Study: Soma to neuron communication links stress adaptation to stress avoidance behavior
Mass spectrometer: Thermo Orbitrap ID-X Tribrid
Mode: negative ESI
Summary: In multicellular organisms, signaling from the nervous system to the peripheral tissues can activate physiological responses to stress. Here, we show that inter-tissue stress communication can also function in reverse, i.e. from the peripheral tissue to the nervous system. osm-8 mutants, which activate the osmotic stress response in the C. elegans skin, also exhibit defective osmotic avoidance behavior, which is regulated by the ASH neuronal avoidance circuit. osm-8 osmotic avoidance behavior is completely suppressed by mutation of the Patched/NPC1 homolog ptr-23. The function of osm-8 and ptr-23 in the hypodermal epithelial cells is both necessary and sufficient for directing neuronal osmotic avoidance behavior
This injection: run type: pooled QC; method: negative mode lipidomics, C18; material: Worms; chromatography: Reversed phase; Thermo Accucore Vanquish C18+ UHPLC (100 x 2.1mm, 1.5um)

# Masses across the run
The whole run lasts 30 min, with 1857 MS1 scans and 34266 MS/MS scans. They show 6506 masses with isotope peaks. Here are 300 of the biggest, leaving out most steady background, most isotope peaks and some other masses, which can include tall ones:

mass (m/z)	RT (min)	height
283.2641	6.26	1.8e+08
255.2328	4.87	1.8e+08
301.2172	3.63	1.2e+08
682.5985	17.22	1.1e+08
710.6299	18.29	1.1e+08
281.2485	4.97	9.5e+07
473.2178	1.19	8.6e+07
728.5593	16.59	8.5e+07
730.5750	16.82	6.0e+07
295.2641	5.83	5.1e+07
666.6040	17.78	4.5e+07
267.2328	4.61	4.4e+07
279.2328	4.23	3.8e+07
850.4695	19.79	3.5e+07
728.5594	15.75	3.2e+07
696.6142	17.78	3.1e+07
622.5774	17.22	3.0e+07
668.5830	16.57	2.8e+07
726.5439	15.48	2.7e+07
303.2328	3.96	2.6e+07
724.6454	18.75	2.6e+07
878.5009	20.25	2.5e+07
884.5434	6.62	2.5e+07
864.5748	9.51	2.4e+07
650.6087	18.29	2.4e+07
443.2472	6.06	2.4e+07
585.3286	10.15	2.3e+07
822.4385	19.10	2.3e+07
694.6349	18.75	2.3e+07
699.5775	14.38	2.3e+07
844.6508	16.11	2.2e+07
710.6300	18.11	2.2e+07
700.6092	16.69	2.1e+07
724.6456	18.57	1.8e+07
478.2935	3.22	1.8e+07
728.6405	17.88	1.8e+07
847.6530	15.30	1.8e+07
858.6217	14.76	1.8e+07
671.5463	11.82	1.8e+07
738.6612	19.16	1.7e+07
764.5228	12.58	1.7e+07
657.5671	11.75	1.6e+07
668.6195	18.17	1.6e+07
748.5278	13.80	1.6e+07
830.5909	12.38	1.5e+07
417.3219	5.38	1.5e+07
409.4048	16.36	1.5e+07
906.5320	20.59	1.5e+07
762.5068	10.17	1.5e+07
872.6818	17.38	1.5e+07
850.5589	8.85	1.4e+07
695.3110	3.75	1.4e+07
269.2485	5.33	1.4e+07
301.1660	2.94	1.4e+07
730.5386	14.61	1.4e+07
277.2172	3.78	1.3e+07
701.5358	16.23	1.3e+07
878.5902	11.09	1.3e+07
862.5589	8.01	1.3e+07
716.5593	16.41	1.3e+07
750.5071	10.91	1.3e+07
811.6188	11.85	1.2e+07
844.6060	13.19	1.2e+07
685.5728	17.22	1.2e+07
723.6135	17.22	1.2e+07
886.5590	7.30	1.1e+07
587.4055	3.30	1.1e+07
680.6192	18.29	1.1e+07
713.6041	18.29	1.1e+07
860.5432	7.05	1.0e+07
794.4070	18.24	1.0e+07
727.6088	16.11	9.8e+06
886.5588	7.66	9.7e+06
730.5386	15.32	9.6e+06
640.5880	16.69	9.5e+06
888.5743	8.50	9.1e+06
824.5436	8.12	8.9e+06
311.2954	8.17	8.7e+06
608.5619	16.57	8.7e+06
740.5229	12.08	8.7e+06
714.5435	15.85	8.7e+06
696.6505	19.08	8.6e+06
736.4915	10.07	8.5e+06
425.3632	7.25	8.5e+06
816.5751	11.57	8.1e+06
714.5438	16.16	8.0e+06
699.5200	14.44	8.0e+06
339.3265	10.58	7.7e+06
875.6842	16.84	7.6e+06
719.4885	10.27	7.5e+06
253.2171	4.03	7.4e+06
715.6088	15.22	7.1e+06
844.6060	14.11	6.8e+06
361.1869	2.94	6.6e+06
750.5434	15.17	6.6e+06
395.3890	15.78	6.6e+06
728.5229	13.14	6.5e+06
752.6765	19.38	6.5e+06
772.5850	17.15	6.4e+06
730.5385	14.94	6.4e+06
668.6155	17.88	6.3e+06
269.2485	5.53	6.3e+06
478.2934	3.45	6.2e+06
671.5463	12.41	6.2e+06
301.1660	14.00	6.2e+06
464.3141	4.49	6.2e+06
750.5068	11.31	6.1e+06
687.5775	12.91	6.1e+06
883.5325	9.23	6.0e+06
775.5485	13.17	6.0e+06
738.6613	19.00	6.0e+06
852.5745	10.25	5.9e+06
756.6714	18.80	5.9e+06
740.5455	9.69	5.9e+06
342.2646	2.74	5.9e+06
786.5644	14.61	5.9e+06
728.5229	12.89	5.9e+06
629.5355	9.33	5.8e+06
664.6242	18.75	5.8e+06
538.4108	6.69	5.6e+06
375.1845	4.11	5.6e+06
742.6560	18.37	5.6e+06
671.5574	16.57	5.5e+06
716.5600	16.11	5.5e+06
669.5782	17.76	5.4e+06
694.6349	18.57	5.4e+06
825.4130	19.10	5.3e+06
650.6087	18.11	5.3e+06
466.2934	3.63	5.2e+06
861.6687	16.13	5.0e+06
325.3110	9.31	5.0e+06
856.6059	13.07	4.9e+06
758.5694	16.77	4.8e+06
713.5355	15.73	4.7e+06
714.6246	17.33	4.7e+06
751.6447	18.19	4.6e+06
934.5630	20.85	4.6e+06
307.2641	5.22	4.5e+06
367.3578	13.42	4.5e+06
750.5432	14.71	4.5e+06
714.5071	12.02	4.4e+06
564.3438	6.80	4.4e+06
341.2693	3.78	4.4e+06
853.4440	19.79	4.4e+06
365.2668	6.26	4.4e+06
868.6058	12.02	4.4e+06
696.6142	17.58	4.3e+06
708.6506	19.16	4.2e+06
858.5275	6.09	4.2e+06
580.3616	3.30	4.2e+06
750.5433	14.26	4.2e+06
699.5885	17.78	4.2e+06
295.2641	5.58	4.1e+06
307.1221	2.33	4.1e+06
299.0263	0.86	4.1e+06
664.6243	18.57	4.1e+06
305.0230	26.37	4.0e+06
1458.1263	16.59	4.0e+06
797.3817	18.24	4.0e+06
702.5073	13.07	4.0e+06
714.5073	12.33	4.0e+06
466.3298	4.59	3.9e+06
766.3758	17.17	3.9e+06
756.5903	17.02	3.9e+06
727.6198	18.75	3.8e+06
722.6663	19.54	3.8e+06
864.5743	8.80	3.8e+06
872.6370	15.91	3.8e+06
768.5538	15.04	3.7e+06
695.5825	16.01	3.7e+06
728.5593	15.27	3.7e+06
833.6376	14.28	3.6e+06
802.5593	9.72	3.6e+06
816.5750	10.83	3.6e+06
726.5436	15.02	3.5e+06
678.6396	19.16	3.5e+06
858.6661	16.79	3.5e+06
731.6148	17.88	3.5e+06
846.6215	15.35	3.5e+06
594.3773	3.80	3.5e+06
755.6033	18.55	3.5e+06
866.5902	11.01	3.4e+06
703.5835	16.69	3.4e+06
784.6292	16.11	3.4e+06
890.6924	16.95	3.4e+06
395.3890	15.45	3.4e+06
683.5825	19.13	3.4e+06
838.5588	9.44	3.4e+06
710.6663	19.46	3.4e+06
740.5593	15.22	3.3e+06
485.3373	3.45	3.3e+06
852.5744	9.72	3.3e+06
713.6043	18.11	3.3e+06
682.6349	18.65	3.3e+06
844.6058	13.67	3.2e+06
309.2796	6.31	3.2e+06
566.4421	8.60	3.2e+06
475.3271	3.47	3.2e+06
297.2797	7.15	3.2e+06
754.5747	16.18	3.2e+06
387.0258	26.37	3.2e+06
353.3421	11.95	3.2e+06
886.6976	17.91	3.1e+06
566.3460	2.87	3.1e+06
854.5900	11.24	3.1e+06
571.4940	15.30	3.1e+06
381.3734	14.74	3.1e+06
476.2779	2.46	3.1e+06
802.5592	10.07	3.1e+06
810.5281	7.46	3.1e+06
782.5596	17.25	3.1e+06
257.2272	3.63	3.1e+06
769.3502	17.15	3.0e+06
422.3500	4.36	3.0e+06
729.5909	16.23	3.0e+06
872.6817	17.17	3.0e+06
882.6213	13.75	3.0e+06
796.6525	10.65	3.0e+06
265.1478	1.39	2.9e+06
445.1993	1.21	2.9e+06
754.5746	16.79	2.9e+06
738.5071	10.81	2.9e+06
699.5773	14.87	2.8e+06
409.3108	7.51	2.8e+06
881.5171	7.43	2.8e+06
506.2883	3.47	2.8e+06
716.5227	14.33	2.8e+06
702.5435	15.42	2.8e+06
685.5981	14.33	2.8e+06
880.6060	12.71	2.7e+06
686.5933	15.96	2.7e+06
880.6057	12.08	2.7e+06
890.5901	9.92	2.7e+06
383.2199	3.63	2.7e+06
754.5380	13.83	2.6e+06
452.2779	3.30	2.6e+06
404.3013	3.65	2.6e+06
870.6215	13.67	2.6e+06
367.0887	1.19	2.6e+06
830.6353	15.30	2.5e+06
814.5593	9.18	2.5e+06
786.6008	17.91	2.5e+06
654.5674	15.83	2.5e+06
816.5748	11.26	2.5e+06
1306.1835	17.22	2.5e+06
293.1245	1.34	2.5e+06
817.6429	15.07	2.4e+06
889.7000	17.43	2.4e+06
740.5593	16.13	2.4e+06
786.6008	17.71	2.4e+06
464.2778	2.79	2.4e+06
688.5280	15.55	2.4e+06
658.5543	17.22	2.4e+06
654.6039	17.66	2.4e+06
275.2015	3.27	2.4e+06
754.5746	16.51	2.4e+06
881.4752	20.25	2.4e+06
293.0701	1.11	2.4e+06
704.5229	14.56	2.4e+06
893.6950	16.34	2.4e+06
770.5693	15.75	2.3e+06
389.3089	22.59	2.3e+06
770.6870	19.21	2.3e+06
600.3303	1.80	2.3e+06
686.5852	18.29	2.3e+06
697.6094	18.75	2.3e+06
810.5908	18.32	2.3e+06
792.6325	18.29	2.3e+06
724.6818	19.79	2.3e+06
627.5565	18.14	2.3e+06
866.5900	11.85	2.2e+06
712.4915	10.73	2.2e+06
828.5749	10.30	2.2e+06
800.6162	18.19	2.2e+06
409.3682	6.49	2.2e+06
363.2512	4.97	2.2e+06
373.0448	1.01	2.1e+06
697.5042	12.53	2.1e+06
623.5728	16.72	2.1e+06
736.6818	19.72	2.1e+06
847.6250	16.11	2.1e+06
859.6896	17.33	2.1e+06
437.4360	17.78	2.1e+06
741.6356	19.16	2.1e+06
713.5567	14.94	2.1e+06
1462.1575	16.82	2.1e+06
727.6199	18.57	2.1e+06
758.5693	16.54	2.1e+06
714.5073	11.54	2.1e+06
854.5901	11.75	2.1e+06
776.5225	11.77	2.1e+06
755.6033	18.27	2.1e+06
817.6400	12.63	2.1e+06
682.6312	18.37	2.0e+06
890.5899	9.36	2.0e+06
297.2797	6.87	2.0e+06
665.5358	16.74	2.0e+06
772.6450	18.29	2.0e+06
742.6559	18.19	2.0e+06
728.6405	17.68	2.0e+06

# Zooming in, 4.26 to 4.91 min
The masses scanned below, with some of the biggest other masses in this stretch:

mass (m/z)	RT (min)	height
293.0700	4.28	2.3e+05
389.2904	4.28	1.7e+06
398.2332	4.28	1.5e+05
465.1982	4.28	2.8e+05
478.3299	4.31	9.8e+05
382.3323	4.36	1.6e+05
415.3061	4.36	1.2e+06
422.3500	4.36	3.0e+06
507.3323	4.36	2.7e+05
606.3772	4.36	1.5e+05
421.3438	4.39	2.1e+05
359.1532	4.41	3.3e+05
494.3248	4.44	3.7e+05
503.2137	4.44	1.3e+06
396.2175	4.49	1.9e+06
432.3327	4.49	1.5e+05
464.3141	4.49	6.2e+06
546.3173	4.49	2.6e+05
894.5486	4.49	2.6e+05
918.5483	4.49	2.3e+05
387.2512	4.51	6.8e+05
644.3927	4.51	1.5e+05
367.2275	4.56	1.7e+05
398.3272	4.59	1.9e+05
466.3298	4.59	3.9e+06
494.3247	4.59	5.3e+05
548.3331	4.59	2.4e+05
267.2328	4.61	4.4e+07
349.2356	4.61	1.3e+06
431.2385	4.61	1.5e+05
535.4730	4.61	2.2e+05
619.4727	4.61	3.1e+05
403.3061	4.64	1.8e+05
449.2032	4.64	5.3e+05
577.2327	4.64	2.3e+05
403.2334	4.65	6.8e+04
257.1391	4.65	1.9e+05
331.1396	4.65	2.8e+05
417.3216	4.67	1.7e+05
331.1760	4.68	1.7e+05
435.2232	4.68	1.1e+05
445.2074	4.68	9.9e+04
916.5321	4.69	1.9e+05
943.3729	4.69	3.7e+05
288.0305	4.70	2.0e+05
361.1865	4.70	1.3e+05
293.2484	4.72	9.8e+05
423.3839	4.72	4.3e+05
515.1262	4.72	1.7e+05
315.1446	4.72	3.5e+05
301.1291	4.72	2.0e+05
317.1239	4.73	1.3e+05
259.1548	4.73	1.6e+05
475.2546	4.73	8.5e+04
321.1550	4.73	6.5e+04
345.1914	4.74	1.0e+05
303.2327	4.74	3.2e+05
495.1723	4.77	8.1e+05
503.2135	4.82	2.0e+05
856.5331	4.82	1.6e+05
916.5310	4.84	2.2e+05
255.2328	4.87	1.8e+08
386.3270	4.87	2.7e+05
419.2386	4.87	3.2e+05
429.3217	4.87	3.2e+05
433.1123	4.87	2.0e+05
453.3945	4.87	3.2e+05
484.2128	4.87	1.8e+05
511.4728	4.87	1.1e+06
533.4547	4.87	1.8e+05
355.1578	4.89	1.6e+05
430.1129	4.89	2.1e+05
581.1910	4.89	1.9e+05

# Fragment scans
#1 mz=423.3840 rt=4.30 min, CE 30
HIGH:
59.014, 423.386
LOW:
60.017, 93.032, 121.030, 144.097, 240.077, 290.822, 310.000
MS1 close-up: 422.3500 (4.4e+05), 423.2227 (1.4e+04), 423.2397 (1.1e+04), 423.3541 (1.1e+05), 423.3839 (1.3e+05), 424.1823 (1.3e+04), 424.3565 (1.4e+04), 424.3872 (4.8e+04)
Ion formula probably C27H51O3-. This scan alone may not settle the call. (p = 0.83) The spectrum may be mixed.
Annotated peaks: 59.014 C2H3O2-; 423.386 C27H51O3- precursor

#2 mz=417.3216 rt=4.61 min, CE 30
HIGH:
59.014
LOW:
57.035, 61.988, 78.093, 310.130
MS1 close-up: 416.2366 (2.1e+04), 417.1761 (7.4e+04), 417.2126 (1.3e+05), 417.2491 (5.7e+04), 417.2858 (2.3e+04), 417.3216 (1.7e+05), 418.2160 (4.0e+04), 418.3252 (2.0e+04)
Composition C23H45O6-; not identified further. (p = 0.94).
Annotated peaks: 57.035 C3H5O-; 59.014 C2H3O2-

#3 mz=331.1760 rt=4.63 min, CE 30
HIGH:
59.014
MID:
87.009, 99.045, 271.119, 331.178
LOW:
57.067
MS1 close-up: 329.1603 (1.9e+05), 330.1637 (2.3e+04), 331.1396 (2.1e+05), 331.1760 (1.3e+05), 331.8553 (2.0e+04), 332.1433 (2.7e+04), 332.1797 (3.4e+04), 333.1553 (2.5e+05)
Composition C16H27O7-; not identified further. (p = 0.98).
Annotated peaks: 59.014 C2H3O2-; 87.009 C3H3O3-; 99.045 C5H7O2-; 271.119 C13H19O6- (loss of C3H8O); 331.178 C16H27O7- precursor

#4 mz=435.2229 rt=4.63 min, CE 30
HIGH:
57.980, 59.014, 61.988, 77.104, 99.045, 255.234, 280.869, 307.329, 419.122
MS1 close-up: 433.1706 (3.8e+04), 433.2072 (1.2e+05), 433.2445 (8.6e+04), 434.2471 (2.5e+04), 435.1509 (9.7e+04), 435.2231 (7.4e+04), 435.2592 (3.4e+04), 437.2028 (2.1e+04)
Ion formula probably C20H35O10-. Another ion of the same compound would help confirm this. The spectrum may be mixed.

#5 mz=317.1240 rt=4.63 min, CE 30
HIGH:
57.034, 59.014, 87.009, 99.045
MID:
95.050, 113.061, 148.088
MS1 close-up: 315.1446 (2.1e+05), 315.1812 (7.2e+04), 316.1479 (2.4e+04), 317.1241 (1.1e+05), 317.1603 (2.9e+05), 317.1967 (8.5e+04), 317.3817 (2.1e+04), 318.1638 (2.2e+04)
Ion formula probably C14H21O8-. (p = 0.57) The spectrum may be mixed.
Annotated peaks: 57.034 C3H5O-; 59.014 C2H3O2-; 87.009 C3H3O3-; 95.050 C6H7O-; 99.045 C5H7O2-; 113.061 C6H9O2-

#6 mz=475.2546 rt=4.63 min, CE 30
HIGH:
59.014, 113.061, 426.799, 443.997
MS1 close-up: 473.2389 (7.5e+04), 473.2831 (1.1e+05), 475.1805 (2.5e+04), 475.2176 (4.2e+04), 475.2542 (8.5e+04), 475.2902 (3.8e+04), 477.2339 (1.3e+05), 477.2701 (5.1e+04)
Ion formula probably C23H39O10-. This scan alone may not settle the call. (p = 0.88) The spectrum may be mixed.
Annotated peaks: 59.014 C2H3O2-; 113.061 C6H9O2-

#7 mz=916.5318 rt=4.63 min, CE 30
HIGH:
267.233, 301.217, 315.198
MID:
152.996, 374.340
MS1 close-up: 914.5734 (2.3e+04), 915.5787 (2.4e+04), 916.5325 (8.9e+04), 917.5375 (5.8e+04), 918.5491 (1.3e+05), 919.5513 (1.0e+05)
Ion formula probably C48H80NNaO12P-. Another ion of the same compound would help confirm this. (p = 0.75).
Annotated peaks: 267.233 C17H31O2-; 301.217 C20H29O2-; 315.198 C23H25N-•; 374.340 C23H45NNaO-

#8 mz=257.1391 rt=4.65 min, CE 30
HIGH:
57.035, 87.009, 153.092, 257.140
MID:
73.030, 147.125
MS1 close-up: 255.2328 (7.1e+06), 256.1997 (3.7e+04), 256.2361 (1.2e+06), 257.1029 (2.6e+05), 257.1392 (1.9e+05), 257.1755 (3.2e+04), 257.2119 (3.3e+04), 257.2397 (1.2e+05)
Composition C13H21O5-; not identified further. (p = 0.96).
Annotated peaks: 57.035 C3H5O-; 73.030 C3H5O2-; 87.009 C3H3O3-; 153.092 C9H13O2-; 257.140 C13H21O5- precursor

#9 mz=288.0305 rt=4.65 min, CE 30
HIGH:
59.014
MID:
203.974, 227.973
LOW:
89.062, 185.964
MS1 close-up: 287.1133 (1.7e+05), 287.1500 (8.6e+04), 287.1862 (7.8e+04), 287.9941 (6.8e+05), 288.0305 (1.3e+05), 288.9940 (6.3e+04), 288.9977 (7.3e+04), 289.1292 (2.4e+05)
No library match. Candidate ion formulas, none certain: C11H12Cl2N3O2- 0.50. The spectrum may be mixed.

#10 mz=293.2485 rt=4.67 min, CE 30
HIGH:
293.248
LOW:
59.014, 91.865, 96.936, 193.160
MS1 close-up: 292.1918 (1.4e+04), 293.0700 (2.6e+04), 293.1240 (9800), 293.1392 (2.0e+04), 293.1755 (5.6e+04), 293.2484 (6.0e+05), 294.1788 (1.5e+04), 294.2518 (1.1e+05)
Composition C19H33O2-; not identified further. (p = 0.91).
Annotated peaks: 59.014 C2H3O2-; 193.160 C13H21O-; 293.248 C19H33O2- precursor

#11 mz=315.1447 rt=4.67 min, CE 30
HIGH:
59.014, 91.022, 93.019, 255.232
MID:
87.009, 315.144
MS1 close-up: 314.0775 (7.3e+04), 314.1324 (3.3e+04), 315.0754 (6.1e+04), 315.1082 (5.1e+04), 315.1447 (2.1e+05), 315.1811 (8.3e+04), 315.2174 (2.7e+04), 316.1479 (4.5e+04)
Composition C15H23O7-; not identified further. Another ion of the same compound would help confirm this. (p = 0.95).
Annotated peaks: 59.014 C2H3O2-; 87.009 C3H3O3-; 93.019 C2H5O4-; 315.144 C15H23O7- precursor

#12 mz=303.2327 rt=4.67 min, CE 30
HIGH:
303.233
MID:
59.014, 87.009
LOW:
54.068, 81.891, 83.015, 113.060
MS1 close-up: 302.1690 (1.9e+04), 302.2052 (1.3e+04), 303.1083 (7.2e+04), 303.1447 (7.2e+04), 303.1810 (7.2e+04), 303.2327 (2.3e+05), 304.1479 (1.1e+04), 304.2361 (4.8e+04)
Ion formula probably C20H31O2-. (p = 0.78).
Annotated peaks: 59.014 C2H3O2-; 113.060 C6H9O2-; 303.233 C20H31O2- precursor

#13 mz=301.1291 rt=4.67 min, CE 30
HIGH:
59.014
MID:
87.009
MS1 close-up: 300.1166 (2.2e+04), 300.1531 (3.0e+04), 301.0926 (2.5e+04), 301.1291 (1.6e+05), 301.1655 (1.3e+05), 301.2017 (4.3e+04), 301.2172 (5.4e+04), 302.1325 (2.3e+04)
Composition C14H21O7-; not identified further. (p = 0.90).
Annotated peaks: 59.014 C2H3O2-; 87.009 C3H3O3-

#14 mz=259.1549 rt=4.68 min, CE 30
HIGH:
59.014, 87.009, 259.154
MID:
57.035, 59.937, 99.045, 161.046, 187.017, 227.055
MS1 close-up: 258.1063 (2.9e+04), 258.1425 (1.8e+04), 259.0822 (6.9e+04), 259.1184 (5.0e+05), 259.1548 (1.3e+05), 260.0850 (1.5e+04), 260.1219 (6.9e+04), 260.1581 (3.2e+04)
Composition C13H23O5-; not identified further. (p = 1.00).
Annotated peaks: 57.035 C3H5O-; 59.014 C2H3O2-; 87.009 C3H3O3-; 99.045 C5H7O2-; 161.046 C6H9O5- (loss of C7H14); 259.154 C13H23O5- precursor

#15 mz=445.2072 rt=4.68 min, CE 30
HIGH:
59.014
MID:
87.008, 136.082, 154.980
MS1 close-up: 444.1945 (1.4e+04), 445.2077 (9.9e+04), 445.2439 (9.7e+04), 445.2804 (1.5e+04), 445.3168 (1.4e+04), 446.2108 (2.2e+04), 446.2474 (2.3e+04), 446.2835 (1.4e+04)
Ion formula probably C21H33O10-. (p = 0.54) The spectrum may be mixed.
Annotated peaks: 59.014 C2H3O2-; 87.008 C3H3O3-

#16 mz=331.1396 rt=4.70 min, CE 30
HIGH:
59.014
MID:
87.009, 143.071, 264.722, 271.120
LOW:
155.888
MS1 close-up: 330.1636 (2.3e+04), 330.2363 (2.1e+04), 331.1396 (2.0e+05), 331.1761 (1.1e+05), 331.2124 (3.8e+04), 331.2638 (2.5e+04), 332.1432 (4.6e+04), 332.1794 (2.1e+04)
Composition C15H23O8-; not identified further. (p = 0.99).
Annotated peaks: 59.014 C2H3O2-; 87.009 C3H3O3-; 143.071 C7H11O3-

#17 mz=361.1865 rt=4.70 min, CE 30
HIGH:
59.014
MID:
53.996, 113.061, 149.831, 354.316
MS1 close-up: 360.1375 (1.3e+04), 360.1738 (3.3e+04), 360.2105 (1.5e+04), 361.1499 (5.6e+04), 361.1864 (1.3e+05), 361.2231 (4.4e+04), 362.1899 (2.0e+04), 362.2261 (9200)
Composition C17H29O8-; not identified further. (p = 0.94).
Annotated peaks: 59.014 C2H3O2-; 113.061 C6H9O2-

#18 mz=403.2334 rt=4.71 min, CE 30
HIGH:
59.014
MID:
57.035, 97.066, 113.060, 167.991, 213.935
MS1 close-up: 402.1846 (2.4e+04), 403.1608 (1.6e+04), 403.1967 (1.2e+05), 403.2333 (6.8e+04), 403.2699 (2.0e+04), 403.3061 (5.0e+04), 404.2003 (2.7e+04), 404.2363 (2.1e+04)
Composition C20H35O8-; not identified further. (p = 0.98).
Annotated peaks: 57.035 C3H5O-; 59.014 C2H3O2-; 97.066 C6H9O-; 113.060 C6H9O2-

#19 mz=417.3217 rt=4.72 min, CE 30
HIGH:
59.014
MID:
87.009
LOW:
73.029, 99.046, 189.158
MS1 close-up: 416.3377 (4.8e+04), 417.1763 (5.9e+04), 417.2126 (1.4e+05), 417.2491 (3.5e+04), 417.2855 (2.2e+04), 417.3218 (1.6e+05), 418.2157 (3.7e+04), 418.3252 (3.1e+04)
Composition C23H45O6-; not identified further. (p = 0.93).
Annotated peaks: 59.014 C2H3O2-; 73.029 C3H5O2-; 87.009 C3H3O3-; 99.046 C5H7O2-

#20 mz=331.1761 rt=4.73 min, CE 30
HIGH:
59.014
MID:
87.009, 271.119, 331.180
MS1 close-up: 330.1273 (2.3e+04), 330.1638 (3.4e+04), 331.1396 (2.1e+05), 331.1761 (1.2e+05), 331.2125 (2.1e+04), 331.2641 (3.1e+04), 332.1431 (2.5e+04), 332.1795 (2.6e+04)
Composition C16H27O7-; not identified further. (p = 0.98).
Annotated peaks: 59.014 C2H3O2-; 87.009 C3H3O3-; 271.119 C13H19O6- (loss of C3H8O); 331.180 C16H27O7- precursor

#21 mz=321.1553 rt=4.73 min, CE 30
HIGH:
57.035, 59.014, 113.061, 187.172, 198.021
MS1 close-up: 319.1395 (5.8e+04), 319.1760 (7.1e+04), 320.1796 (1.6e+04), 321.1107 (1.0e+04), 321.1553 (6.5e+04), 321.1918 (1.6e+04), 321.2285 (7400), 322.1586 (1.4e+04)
Composition C14H25O8-; not identified further. (p = 0.92).
Annotated peaks: 57.035 C3H5O-; 59.014 C2H3O2-; 113.061 C6H9O2-

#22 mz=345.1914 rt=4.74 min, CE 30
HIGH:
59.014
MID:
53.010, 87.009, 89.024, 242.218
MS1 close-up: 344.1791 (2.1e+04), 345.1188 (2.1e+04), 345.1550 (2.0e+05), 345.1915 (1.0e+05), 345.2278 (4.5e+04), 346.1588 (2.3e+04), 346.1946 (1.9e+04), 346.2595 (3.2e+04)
Composition C17H29O7-; not identified further. (p = 0.97).
Annotated peaks: 59.014 C2H3O2-; 87.009 C3H3O3-; 89.024 C3H5O3-

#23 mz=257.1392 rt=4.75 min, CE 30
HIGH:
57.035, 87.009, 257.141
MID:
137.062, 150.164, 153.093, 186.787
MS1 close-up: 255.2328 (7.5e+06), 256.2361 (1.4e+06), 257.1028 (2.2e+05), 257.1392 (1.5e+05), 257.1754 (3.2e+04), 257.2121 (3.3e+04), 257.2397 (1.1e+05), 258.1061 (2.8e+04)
Composition C13H21O5-; not identified further. (p = 0.97).
Annotated peaks: 57.035 C3H5O-; 87.009 C3H3O3-; 137.062 C8H9O2-; 153.093 C9H13O2-; 257.141 C13H21O5- precursor

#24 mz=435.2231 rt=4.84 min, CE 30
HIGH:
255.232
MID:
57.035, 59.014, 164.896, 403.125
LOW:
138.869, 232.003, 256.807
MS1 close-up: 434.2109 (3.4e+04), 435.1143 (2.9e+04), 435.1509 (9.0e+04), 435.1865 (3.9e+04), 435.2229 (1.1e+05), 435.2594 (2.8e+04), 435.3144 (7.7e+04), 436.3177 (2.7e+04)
Ion formula probably C20H35O10-. Another ion of the same compound would help confirm this. (p = 0.75) The spectrum may be mixed.
Annotated peaks: 57.035 C3H5O-; 59.014 C2H3O2-; 255.232 C16H31O2-

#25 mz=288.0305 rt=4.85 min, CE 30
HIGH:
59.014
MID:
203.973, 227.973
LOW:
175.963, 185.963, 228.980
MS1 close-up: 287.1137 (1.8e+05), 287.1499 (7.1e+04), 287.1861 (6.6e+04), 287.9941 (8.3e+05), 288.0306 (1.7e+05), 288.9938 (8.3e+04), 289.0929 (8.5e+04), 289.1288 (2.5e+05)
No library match. Candidate ion formulas, none certain: C11H12Cl2N3O2- 0.11. The spectrum may be mixed.

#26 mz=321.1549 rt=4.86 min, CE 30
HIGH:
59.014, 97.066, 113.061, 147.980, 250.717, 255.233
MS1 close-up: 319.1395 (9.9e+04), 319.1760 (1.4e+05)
Ion formula probably C14H25O8-. (p = 0.72).
Annotated peaks: 59.014 C2H3O2-; 97.066 C6H9O-; 113.061 C6H9O2-

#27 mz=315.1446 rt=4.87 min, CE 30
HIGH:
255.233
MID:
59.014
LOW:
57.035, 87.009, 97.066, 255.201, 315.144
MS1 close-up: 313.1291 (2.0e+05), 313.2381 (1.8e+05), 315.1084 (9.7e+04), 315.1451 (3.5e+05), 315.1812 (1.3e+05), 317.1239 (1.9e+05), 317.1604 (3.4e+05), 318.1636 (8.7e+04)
Composition C15H23O7-; not identified further. Another ion of the same compound would help confirm this. Much of the strong signal is not assigned to this ion.

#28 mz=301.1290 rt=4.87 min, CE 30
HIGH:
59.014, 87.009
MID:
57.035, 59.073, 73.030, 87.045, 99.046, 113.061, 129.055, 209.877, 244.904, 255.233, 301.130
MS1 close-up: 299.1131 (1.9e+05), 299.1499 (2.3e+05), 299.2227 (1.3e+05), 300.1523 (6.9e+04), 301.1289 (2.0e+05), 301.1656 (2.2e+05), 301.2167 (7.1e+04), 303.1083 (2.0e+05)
Composition C14H21O7-; not identified further. (p = 0.99).
Annotated peaks: 57.035 C3H5O-; 59.014 C2H3O2-; 73.030 C3H5O2-; 87.009 C3H3O3-; 87.045 C4H7O2-; 99.046 C5H7O2-; 113.061 C6H9O2-; 129.055 C6H9O3-; 301.130 C14H21O7- precursor

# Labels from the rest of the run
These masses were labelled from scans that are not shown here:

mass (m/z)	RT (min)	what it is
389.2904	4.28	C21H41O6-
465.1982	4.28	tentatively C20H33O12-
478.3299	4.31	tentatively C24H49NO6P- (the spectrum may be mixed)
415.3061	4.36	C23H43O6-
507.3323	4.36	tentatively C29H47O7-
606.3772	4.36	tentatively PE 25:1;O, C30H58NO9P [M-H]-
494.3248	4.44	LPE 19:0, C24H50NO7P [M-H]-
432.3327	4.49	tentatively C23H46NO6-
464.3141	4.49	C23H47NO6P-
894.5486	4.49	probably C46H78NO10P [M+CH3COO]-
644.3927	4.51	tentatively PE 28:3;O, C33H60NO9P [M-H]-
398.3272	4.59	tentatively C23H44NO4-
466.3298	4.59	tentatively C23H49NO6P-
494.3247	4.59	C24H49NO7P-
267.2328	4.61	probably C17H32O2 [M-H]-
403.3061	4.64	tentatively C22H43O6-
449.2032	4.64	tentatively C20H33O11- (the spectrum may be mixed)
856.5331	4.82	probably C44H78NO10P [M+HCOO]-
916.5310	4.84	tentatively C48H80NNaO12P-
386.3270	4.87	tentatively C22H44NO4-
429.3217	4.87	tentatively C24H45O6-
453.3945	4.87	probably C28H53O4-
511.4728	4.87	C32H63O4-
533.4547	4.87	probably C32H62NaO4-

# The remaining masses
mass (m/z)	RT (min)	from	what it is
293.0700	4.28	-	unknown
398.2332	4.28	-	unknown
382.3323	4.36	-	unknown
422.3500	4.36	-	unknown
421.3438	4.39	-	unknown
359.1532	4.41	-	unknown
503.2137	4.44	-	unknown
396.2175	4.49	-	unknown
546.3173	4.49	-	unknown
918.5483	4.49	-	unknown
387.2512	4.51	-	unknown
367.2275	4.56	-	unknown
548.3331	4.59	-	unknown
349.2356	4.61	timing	probably [M-H+CH3COONa]- of the molecule that gives 267.2328 (C17H32O2)
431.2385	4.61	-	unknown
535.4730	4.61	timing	probably [2M-H]- of the molecule that gives 267.2328 (C17H32O2)
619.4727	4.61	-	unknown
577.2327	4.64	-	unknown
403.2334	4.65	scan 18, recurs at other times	C20H35O8- (perhaps background, or a peak's tail)
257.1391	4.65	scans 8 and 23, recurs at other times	C13H21O5- (perhaps background, or a peak's tail)
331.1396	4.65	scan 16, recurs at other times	C15H23O8- (perhaps background, or a peak's tail)
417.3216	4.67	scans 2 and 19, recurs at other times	C23H45O6- (perhaps background, or a peak's tail)
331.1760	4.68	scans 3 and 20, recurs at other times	C16H27O7- (perhaps background, or a peak's tail)
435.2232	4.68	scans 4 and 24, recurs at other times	tentatively C20H35O10- (the spectrum may be mixed) (perhaps background, or a peak's tail)
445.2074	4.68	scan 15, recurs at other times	tentatively C21H33O10- (the spectrum may be mixed) (perhaps background, or a peak's tail)
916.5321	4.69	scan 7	tentatively C48H80NNaO12P-
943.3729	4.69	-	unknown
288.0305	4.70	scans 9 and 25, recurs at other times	unknown (perhaps background, or a peak's tail)
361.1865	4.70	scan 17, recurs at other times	C17H29O8- (perhaps background, or a peak's tail)
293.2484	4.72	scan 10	C19H33O2-
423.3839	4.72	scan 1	tentatively C27H51O3- (the spectrum may be mixed)
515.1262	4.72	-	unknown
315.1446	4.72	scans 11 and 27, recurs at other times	probably C15H23O7- (perhaps background, or a peak's tail)
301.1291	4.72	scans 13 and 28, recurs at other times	C14H21O7- (perhaps background, or a peak's tail)
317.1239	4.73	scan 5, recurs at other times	tentatively C14H21O8- (the spectrum may be mixed) (perhaps background, or a peak's tail)
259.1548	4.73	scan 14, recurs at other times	C13H23O5- (perhaps background, or a peak's tail)
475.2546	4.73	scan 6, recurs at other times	tentatively C23H39O10- (the spectrum may be mixed) (perhaps background, or a peak's tail)
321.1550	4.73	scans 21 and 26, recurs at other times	C14H25O8- (perhaps background, or a peak's tail)
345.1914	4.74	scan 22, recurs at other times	C17H29O7- (perhaps background, or a peak's tail)
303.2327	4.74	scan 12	tentatively C20H31O2-
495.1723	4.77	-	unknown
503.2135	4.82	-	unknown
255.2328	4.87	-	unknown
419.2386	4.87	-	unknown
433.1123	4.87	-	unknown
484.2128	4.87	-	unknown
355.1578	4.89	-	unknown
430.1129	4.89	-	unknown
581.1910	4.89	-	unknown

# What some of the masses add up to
- At 4.61 min, 3 masses probably come from one molecule, C17H32O2: 267.2328 [M-H]-, 349.2356 [M-H+CH3COONa]- and 535.4730 [2M-H]-.